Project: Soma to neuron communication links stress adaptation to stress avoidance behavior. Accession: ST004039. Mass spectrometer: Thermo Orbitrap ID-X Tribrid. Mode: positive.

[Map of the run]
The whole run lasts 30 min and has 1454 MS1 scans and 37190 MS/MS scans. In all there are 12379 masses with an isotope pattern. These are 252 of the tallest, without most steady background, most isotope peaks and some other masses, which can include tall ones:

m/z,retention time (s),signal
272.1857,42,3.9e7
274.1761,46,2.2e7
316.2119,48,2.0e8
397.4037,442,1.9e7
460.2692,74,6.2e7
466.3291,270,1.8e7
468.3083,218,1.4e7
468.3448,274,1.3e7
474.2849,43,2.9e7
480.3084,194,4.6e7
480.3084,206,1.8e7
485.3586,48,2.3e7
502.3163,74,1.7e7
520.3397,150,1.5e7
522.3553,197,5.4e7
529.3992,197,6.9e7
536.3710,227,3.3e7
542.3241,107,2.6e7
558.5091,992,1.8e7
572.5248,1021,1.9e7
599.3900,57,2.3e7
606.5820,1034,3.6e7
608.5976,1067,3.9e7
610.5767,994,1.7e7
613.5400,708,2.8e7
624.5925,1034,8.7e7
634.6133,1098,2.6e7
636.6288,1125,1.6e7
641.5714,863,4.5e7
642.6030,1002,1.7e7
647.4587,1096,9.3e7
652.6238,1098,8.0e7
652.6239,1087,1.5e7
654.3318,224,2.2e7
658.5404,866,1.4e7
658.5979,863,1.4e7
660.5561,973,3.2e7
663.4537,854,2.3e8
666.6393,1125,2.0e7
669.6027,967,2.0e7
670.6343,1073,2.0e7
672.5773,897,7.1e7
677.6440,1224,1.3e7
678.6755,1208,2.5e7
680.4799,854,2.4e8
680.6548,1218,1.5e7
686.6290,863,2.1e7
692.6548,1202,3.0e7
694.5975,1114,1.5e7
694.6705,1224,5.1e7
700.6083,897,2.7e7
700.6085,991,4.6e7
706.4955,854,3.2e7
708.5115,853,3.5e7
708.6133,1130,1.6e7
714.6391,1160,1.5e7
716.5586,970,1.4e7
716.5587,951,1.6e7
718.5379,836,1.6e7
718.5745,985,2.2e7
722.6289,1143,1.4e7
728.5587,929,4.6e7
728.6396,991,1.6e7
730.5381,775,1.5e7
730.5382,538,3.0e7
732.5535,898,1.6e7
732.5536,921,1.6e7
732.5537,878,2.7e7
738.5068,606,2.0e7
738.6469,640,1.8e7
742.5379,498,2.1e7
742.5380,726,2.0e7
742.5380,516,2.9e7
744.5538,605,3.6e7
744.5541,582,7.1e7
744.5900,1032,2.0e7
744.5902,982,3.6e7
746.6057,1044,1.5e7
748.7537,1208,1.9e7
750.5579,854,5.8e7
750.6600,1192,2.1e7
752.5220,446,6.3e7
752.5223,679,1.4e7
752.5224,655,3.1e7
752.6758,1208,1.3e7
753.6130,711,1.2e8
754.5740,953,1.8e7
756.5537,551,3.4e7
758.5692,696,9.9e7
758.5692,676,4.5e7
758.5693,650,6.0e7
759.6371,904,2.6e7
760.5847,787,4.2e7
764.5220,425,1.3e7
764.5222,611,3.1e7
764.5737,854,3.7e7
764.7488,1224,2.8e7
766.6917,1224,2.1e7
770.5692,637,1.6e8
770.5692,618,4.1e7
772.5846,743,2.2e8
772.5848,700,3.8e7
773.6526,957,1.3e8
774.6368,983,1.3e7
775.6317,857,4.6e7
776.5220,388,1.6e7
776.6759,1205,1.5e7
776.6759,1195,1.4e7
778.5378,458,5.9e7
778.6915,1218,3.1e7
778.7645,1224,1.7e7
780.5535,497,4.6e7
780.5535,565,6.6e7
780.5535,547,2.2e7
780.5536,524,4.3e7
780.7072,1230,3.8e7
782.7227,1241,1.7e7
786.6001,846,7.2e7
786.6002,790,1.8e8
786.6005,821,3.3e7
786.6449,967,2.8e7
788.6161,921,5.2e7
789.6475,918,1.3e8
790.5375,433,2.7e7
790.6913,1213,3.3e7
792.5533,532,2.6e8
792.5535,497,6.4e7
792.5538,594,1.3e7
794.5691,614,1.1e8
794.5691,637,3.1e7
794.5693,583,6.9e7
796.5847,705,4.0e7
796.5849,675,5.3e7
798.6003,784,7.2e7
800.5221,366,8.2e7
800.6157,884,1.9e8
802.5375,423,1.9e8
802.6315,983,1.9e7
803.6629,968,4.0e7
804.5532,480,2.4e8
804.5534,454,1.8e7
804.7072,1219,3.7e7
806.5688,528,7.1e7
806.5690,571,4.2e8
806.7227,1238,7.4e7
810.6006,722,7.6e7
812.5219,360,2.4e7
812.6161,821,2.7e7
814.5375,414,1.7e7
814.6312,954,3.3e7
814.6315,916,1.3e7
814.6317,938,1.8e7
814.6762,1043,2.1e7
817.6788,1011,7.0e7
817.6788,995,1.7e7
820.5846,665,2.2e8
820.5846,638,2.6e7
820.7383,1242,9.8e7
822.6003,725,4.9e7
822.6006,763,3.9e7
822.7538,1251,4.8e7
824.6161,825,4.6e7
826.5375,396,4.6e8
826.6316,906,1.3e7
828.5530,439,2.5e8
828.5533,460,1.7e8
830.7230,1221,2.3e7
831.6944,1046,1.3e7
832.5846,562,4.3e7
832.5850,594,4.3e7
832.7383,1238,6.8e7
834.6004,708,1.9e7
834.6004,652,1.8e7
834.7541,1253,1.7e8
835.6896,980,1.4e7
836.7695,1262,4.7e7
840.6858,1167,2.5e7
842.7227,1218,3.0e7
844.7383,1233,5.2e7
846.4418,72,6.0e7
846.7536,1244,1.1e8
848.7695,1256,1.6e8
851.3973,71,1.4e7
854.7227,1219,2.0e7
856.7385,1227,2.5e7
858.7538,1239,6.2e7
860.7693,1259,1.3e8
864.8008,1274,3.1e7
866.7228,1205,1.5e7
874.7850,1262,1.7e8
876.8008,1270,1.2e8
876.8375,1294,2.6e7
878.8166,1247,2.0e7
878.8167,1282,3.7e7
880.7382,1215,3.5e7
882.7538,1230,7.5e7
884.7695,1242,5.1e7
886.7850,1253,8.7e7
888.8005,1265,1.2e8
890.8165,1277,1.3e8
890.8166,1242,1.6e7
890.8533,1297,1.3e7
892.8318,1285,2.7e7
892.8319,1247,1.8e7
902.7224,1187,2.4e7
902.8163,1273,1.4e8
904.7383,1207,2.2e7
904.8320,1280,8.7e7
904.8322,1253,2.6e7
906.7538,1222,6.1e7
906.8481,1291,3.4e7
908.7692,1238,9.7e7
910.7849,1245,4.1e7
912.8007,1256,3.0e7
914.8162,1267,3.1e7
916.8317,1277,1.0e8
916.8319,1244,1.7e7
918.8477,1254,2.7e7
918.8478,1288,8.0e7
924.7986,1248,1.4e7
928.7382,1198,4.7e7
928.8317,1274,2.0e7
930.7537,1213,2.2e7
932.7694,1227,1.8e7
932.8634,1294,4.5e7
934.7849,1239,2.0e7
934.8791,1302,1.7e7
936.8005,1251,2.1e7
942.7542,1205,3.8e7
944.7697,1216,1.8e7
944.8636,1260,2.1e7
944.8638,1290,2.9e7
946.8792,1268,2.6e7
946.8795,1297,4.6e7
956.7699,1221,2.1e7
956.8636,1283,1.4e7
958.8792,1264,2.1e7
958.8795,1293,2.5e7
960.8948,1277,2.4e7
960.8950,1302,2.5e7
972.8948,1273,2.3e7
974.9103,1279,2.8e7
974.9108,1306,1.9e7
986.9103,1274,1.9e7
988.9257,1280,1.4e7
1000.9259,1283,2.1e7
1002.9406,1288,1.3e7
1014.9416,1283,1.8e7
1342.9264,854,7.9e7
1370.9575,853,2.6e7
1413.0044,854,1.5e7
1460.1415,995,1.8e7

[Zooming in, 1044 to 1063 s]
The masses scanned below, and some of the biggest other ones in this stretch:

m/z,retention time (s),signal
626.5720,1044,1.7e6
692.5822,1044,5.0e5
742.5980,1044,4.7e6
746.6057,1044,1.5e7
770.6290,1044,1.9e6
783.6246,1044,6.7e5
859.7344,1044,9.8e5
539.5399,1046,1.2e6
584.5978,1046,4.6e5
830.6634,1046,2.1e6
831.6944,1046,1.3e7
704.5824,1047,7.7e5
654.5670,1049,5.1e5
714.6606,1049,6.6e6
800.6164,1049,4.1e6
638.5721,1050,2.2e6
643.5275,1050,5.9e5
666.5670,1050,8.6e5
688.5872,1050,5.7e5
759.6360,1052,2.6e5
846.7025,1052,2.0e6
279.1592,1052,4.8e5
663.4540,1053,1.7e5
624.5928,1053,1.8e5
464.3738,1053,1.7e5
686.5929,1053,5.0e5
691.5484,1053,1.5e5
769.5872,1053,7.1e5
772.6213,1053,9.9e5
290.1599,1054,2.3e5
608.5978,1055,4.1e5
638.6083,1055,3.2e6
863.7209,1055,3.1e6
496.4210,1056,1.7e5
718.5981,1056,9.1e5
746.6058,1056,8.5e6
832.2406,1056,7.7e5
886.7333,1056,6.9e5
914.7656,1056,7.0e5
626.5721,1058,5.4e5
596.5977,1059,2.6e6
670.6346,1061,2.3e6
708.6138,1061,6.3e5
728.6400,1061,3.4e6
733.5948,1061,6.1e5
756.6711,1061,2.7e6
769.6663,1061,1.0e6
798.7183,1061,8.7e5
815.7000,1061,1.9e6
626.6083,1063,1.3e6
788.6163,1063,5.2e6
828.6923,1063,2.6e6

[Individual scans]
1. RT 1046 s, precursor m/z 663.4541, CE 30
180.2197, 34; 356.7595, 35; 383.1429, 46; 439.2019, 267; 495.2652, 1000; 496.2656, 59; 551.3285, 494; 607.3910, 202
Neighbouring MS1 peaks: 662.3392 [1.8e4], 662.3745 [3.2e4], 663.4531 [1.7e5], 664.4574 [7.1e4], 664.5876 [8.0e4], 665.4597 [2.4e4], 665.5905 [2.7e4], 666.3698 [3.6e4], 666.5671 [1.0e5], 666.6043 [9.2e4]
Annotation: Level 2: Tris(2,4-di-tert-butylphenyl)phosphate | C42H63O4P | [M+H]+ | CC(C)(C)c1ccc(OP(=O)(Oc2ccc(C(C)(C)C)cc2C(C)(C)C)Oc2ccc(C(C)(C)C)cc2C(C)(C)C)c(C(C)(C)C)c1.
Assigned peaks: 607.3910 = C38H56O4P+ | 551.3285 = C34H48O4P+ | 495.2652 = C30H40O4P+ | 439.2019 = C26H32O4P+

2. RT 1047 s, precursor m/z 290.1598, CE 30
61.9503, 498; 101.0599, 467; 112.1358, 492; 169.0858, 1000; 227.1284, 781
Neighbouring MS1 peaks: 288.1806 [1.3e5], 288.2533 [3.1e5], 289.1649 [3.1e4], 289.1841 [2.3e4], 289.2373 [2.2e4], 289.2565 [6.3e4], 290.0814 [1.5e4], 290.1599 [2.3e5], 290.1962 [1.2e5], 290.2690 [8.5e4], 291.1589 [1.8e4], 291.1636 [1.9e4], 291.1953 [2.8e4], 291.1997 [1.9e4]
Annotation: Ion formula C13H24NO6+; adduct and structure open. A better scan would help confirm this.
Assigned peaks: 227.1284 = C12H19O4+ | 169.0858 = C9H13O3+ | 101.0599 = C5H9O2+

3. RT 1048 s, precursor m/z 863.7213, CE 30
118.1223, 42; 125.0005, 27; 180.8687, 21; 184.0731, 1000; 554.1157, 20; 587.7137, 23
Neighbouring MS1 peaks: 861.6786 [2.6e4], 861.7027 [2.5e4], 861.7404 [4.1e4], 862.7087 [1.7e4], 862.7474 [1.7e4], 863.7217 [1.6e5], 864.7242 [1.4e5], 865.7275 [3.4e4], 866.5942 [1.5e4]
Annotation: Tentative composition C48H100N2O8P+.
Assigned peaks: 184.0731 = C5H15NO4P+ | 118.1223 = C6H16NO+

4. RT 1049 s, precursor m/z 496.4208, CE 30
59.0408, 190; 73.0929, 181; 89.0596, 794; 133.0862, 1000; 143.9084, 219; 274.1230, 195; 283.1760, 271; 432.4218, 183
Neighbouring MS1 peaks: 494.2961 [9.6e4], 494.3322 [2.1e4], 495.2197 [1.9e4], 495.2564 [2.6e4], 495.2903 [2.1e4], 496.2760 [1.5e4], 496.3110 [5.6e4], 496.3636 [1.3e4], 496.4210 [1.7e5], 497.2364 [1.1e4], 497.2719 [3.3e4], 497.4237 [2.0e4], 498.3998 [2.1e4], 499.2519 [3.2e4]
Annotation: C26H58NO7+; most likely C26H54O7 as [M+NH4]+. No structure assigned.
Candidates for C26H54O7 [M+NH4]+, with the chance of each: 3,6,9,12,15,18-Hexaoxadotriacontan-1-ol, CCCCCCCCCCCCCCOCCOCCOCCOCCOCCOCCO 20% | other 80%

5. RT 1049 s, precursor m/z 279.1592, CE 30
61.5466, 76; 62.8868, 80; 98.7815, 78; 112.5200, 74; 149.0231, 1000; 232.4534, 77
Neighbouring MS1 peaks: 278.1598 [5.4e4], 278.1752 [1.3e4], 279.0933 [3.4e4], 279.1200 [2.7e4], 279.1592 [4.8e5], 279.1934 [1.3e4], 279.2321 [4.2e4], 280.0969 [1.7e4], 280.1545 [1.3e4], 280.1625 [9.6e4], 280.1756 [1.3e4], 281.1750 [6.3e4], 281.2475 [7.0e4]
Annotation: C16H23O4+; most likely C16H22O4 as [M+H]+. No structure assigned. A better scan would help confirm this.
Assigned peaks: 149.0231 = C8H5O3+

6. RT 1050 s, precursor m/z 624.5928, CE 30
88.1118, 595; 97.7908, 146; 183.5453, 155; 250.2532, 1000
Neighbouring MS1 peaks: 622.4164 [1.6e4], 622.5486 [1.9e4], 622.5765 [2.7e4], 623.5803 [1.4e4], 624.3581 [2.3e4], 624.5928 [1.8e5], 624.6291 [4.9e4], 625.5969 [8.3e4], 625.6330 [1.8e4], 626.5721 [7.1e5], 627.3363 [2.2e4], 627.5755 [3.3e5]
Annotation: C39H78NO4+; most likely C39H77NO4 as [M+H]+. No structure assigned. A better scan would help confirm this.
Assigned peaks: 250.2532 = C17H32N+ | 88.1118 = C5H14N+

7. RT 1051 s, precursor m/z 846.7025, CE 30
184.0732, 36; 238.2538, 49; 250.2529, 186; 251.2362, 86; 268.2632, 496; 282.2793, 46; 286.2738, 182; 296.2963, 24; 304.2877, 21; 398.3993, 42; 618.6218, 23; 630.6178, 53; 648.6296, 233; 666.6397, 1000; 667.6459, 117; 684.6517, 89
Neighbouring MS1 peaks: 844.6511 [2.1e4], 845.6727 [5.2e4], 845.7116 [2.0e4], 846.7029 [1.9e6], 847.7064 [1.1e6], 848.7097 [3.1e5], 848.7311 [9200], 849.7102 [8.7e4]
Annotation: C48H96NO10+; most likely C48H95NO10 as [M+H]+. No structure assigned.
Assigned peaks: 666.6397 = C42H84NO4+ | 648.6296 = C42H82NO3+ | 398.3993 = C25H52NO2+ | 286.2738 = C17H36NO2+ | 282.2793 = C18H36NO+ | 268.2632 = C17H34NO+ | 251.2362 = C17H31O+ | 250.2529 = C17H32N+

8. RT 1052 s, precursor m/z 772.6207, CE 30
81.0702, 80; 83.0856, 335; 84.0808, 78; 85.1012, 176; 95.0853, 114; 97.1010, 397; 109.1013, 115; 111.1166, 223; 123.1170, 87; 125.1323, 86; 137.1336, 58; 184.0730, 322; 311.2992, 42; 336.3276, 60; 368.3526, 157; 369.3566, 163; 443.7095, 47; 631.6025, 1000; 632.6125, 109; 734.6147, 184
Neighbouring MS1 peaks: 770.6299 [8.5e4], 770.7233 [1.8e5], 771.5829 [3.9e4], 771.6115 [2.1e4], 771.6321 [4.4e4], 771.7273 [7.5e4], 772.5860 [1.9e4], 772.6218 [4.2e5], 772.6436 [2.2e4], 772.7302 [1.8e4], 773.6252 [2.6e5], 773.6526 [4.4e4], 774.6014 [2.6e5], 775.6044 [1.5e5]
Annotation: Ion formula C44H87NO7P+; adduct and structure open.
Assigned peaks: 631.6025 = C42H79O3+ | 368.3526 = C23H46NO2+ | 184.0730 = C5H15NO4P+ | 125.1323 = C9H17+ | 123.1170 = C9H15+ | 111.1166 = C8H15+ | 109.1013 = C8H13+ | 97.1010 = C7H13+ | 95.0853 = C7H11+ | 85.1012 = C6H13+ | 84.0808 = C5H10N+ | 83.0856 = C6H11+ | 81.0702 = C6H9+

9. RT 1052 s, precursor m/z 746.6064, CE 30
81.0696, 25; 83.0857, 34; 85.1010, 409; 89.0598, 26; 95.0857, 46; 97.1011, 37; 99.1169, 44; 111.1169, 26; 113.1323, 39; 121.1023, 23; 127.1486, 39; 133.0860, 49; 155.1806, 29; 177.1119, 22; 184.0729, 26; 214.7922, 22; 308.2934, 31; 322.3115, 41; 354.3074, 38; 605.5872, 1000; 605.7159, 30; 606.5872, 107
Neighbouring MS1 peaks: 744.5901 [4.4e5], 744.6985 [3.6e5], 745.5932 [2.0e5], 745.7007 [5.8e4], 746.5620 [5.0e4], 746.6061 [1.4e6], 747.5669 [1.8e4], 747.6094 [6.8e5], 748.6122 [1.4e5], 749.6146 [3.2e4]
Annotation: Ion formula C42H85NO7P+; adduct and structure open.
Assigned peaks: 605.5872 = C40H77O3+ | 99.1169 = C7H15+ | 95.0857 = C7H11+ | 85.1010 = C6H13+

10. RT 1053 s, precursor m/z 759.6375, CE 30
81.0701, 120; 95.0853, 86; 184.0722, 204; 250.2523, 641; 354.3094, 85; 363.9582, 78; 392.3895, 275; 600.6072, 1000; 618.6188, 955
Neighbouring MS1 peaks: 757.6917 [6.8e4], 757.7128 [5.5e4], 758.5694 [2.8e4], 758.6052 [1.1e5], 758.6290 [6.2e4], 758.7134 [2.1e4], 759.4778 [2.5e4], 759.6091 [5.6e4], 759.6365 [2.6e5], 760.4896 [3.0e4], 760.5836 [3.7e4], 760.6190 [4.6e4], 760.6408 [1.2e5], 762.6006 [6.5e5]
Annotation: Ion formula C43H88N2O6P+; adduct and structure open.
Assigned peaks: 618.6188 = C41H80NO2+ | 600.6072 = C41H78NO+ | 250.2523 = C17H32N+ | 184.0722 = C5H15NO4P+ | 95.0853 = C7H11+ | 81.0701 = C6H9+

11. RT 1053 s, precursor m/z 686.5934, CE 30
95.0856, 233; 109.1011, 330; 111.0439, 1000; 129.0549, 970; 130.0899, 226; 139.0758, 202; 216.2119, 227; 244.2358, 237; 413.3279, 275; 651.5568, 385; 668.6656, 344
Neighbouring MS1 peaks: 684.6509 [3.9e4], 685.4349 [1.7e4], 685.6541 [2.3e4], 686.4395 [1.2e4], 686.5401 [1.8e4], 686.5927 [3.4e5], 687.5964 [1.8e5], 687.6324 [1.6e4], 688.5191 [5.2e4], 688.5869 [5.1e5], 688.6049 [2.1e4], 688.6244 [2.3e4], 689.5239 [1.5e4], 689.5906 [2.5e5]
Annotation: C40H80NO7+; most likely C40H76O7 as [M+NH4]+. No structure assigned.
Assigned peaks: 139.0758 = C8H11O2+ | 129.0549 = C6H9O3+ | 111.0439 = C6H7O2+ | 109.1011 = C8H13+ | 95.0856 = C7H11+

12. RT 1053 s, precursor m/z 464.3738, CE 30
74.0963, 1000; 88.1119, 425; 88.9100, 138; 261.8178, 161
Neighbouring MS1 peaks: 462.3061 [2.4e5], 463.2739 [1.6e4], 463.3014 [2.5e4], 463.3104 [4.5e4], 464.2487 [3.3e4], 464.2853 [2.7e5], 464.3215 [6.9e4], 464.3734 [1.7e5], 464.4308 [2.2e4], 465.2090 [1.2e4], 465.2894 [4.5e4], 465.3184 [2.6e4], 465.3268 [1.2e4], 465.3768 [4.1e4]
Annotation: Tentative composition C28H50NO4+. The spectrum may be mixed.
Assigned peaks: 88.1119 = C5H14N+ | 74.0963 = C4H12N+

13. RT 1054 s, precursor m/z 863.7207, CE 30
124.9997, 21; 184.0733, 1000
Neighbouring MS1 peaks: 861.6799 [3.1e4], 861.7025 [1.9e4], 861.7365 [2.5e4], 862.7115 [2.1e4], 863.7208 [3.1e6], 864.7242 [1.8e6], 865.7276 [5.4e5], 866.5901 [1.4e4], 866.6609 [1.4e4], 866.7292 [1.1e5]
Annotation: Ion formula C48H100N2O8P+; adduct and structure open.
Assigned peaks: 184.0733 = C5H15NO4P+

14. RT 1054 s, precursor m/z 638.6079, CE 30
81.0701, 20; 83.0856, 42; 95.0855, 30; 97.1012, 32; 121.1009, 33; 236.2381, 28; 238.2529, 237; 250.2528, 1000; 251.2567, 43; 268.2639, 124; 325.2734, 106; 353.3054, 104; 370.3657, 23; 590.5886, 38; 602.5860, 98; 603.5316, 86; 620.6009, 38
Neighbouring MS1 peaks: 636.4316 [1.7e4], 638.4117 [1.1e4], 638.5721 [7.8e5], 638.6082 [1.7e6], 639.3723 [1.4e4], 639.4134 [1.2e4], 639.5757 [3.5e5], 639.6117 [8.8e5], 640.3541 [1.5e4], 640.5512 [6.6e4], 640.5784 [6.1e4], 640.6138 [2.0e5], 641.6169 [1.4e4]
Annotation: Ion formula C40H80NO4+; adduct and structure open.
Assigned peaks: 602.5860 = C40H76NO2+ | 353.3054 = C22H41O3+ | 325.2734 = C20H37O3+ | 268.2639 = C17H34NO+ | 250.2528 = C17H32N+ | 238.2529 = C16H32N+ | 83.0856 = C6H11+

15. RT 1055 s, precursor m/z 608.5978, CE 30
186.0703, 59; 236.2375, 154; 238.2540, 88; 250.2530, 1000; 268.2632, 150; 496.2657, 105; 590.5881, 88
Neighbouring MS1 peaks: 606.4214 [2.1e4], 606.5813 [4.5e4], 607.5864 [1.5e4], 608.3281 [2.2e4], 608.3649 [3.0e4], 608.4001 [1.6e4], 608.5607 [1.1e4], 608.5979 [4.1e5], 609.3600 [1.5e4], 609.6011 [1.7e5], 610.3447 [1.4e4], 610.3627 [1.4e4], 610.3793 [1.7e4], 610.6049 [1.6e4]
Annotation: Ion formula C39H78NO3+; adduct and structure open. Likely class: Sphingolipids.
Assigned peaks: 268.2632 = C17H34NO+ | 250.2530 = C17H32N+ | 236.2375 = C16H30N+

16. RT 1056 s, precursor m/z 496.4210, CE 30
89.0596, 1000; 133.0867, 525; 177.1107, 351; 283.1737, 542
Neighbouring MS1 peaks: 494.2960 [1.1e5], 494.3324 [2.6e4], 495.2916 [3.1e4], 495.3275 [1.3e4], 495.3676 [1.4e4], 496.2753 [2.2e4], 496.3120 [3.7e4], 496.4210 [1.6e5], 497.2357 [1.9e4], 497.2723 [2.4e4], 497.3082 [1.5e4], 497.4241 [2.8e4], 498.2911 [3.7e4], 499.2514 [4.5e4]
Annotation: C26H58NO7+; most likely C26H54O7 as [M+NH4]+. No structure assigned.
Assigned peaks: 283.1737 = C12H27O7+

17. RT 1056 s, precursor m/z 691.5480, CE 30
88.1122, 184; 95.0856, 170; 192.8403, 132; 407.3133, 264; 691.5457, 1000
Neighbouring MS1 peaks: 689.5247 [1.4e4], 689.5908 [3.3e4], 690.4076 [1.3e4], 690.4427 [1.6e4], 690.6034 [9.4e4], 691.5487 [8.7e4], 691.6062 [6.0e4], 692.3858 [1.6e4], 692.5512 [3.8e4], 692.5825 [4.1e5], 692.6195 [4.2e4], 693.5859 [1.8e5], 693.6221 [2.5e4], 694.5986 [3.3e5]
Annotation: Appears at about the same time as scan 11, and together they fit one molecule, C40H76O7, as [M+NH4]+ there and [M+Na]+ here. So this ion is probably C40H76NaO7+.
Assigned peaks: 691.5457 = precursor | 407.3133 = C23H44NaO4+ | 95.0856 = C7H11+

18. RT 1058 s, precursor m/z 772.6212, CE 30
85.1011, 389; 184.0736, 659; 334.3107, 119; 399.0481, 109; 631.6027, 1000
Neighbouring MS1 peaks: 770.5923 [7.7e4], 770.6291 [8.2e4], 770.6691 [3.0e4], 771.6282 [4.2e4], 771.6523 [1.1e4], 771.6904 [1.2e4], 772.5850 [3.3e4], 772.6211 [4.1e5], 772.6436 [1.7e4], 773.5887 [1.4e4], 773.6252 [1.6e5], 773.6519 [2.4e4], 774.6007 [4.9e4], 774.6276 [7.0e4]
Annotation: Ion formula C44H87NO7P+; adduct and structure open.
Assigned peaks: 631.6027 = C42H79O3+ | 334.3107 = C22H40NO+ | 184.0736 = C5H15NO4P+ | 85.1011 = C6H13+

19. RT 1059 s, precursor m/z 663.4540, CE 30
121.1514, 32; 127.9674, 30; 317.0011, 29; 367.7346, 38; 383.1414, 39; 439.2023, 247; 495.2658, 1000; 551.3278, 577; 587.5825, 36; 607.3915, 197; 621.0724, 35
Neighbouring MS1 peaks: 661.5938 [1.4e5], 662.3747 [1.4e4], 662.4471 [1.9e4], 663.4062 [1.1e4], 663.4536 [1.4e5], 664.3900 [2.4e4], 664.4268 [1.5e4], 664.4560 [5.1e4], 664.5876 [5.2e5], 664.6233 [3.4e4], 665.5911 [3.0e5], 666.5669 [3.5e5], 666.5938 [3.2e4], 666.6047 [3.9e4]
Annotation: [M+H]+ of Tris(2,4-di-tert-butylphenyl)phosphate (C42H63O4P); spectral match. CC(C)(C)c1ccc(OP(=O)(Oc2ccc(C(C)(C)C)cc2C(C)(C)C)Oc2ccc(C(C)(C)C)cc2C(C)(C)C)c(C(C)(C)C)c1.
Assigned peaks: 607.3915 = C38H56O4P+ | 551.3278 = C34H48O4P+ | 495.2658 = C30H40O4P+ | 439.2023 = C26H32O4P+

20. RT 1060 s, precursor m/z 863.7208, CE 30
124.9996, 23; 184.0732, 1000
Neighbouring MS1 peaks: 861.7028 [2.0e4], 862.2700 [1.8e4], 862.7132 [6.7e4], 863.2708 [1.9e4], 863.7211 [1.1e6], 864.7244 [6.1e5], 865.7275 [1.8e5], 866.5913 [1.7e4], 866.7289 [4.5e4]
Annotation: Ion formula C48H100N2O8P+; adduct and structure open.
Assigned peaks: 184.0732 = C5H15NO4P+

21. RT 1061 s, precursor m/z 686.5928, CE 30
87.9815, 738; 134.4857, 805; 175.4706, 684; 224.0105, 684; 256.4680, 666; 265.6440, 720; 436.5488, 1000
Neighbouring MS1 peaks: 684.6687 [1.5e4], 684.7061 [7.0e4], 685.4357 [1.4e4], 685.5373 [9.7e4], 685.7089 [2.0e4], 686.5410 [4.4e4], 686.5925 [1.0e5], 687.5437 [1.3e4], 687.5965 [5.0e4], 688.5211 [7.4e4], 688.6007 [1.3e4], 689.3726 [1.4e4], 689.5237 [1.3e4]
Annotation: Tentative composition C40H80NO7+. A better scan would help confirm this.

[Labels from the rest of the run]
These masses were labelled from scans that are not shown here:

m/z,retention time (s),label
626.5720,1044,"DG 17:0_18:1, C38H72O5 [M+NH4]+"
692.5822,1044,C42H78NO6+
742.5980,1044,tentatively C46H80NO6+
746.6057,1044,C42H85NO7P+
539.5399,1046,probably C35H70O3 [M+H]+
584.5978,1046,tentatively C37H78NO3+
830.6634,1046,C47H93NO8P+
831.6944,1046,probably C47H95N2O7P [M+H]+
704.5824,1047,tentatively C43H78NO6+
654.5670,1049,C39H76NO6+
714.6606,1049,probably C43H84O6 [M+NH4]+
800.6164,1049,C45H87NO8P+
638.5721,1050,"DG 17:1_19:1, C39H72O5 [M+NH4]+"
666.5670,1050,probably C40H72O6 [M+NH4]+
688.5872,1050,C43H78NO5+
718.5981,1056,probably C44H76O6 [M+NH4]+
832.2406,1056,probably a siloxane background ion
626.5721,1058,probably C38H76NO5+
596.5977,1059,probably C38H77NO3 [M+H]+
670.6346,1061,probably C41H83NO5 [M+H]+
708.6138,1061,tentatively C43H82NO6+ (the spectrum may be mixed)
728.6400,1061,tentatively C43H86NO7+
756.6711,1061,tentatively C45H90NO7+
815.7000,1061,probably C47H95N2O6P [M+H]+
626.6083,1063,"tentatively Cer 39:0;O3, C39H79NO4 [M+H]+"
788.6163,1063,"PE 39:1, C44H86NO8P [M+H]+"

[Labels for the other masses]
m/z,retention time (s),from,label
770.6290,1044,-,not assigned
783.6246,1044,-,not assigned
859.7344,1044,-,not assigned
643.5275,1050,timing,probably [M+Na]+ of the molecule that gives 638.5721 (DG 17:1_19:1)
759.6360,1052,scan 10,C43H88N2O6P+
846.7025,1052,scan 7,probably C48H95NO10 [M+H]+
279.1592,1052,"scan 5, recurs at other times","probably C16H22O4 [M+H]+ (perhaps background, or a peak's tail)"
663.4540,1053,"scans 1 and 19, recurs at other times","putatively Tris(2,4-di-tert-butylphenyl)phosphate, C42H63O4P [M+H]+, usually a lab contaminant (perhaps background, or a peak's tail)"
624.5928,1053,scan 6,probably C39H77NO4 [M+H]+
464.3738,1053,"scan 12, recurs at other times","tentatively C28H50NO4+ (the spectrum may be mixed) (perhaps background, or a peak's tail)"
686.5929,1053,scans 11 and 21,probably C40H76O7 [M+NH4]+
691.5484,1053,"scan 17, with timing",probably [M+Na]+ of the molecule that gives 686.5929 (C40H76O7)
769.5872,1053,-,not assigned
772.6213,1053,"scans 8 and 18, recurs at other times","C44H87NO7P+ (perhaps background, or a peak's tail)"
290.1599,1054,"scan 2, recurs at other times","probably C13H24NO6+ (perhaps background, or a peak's tail)"
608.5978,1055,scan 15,C39H78NO3+
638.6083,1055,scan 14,C40H80NO4+
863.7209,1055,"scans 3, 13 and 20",tentatively C48H100N2O8P+
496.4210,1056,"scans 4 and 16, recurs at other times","probably C26H54O7 [M+NH4]+ (perhaps background, or a peak's tail)"
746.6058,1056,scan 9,C42H85NO7P+
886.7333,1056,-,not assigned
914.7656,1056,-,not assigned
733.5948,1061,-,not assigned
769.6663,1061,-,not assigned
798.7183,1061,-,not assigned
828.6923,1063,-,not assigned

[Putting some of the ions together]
- At 1050 s, 2 masses probably come from one molecule, DG 17:1_19:1 (C39H72O5): 638.5721 [M+NH4]+ and 643.5275 [M+Na]+.
- At 1053 s, 2 masses probably come from one molecule, C40H76O7: 686.5929 [M+NH4]+ and 691.5484 [M+Na]+.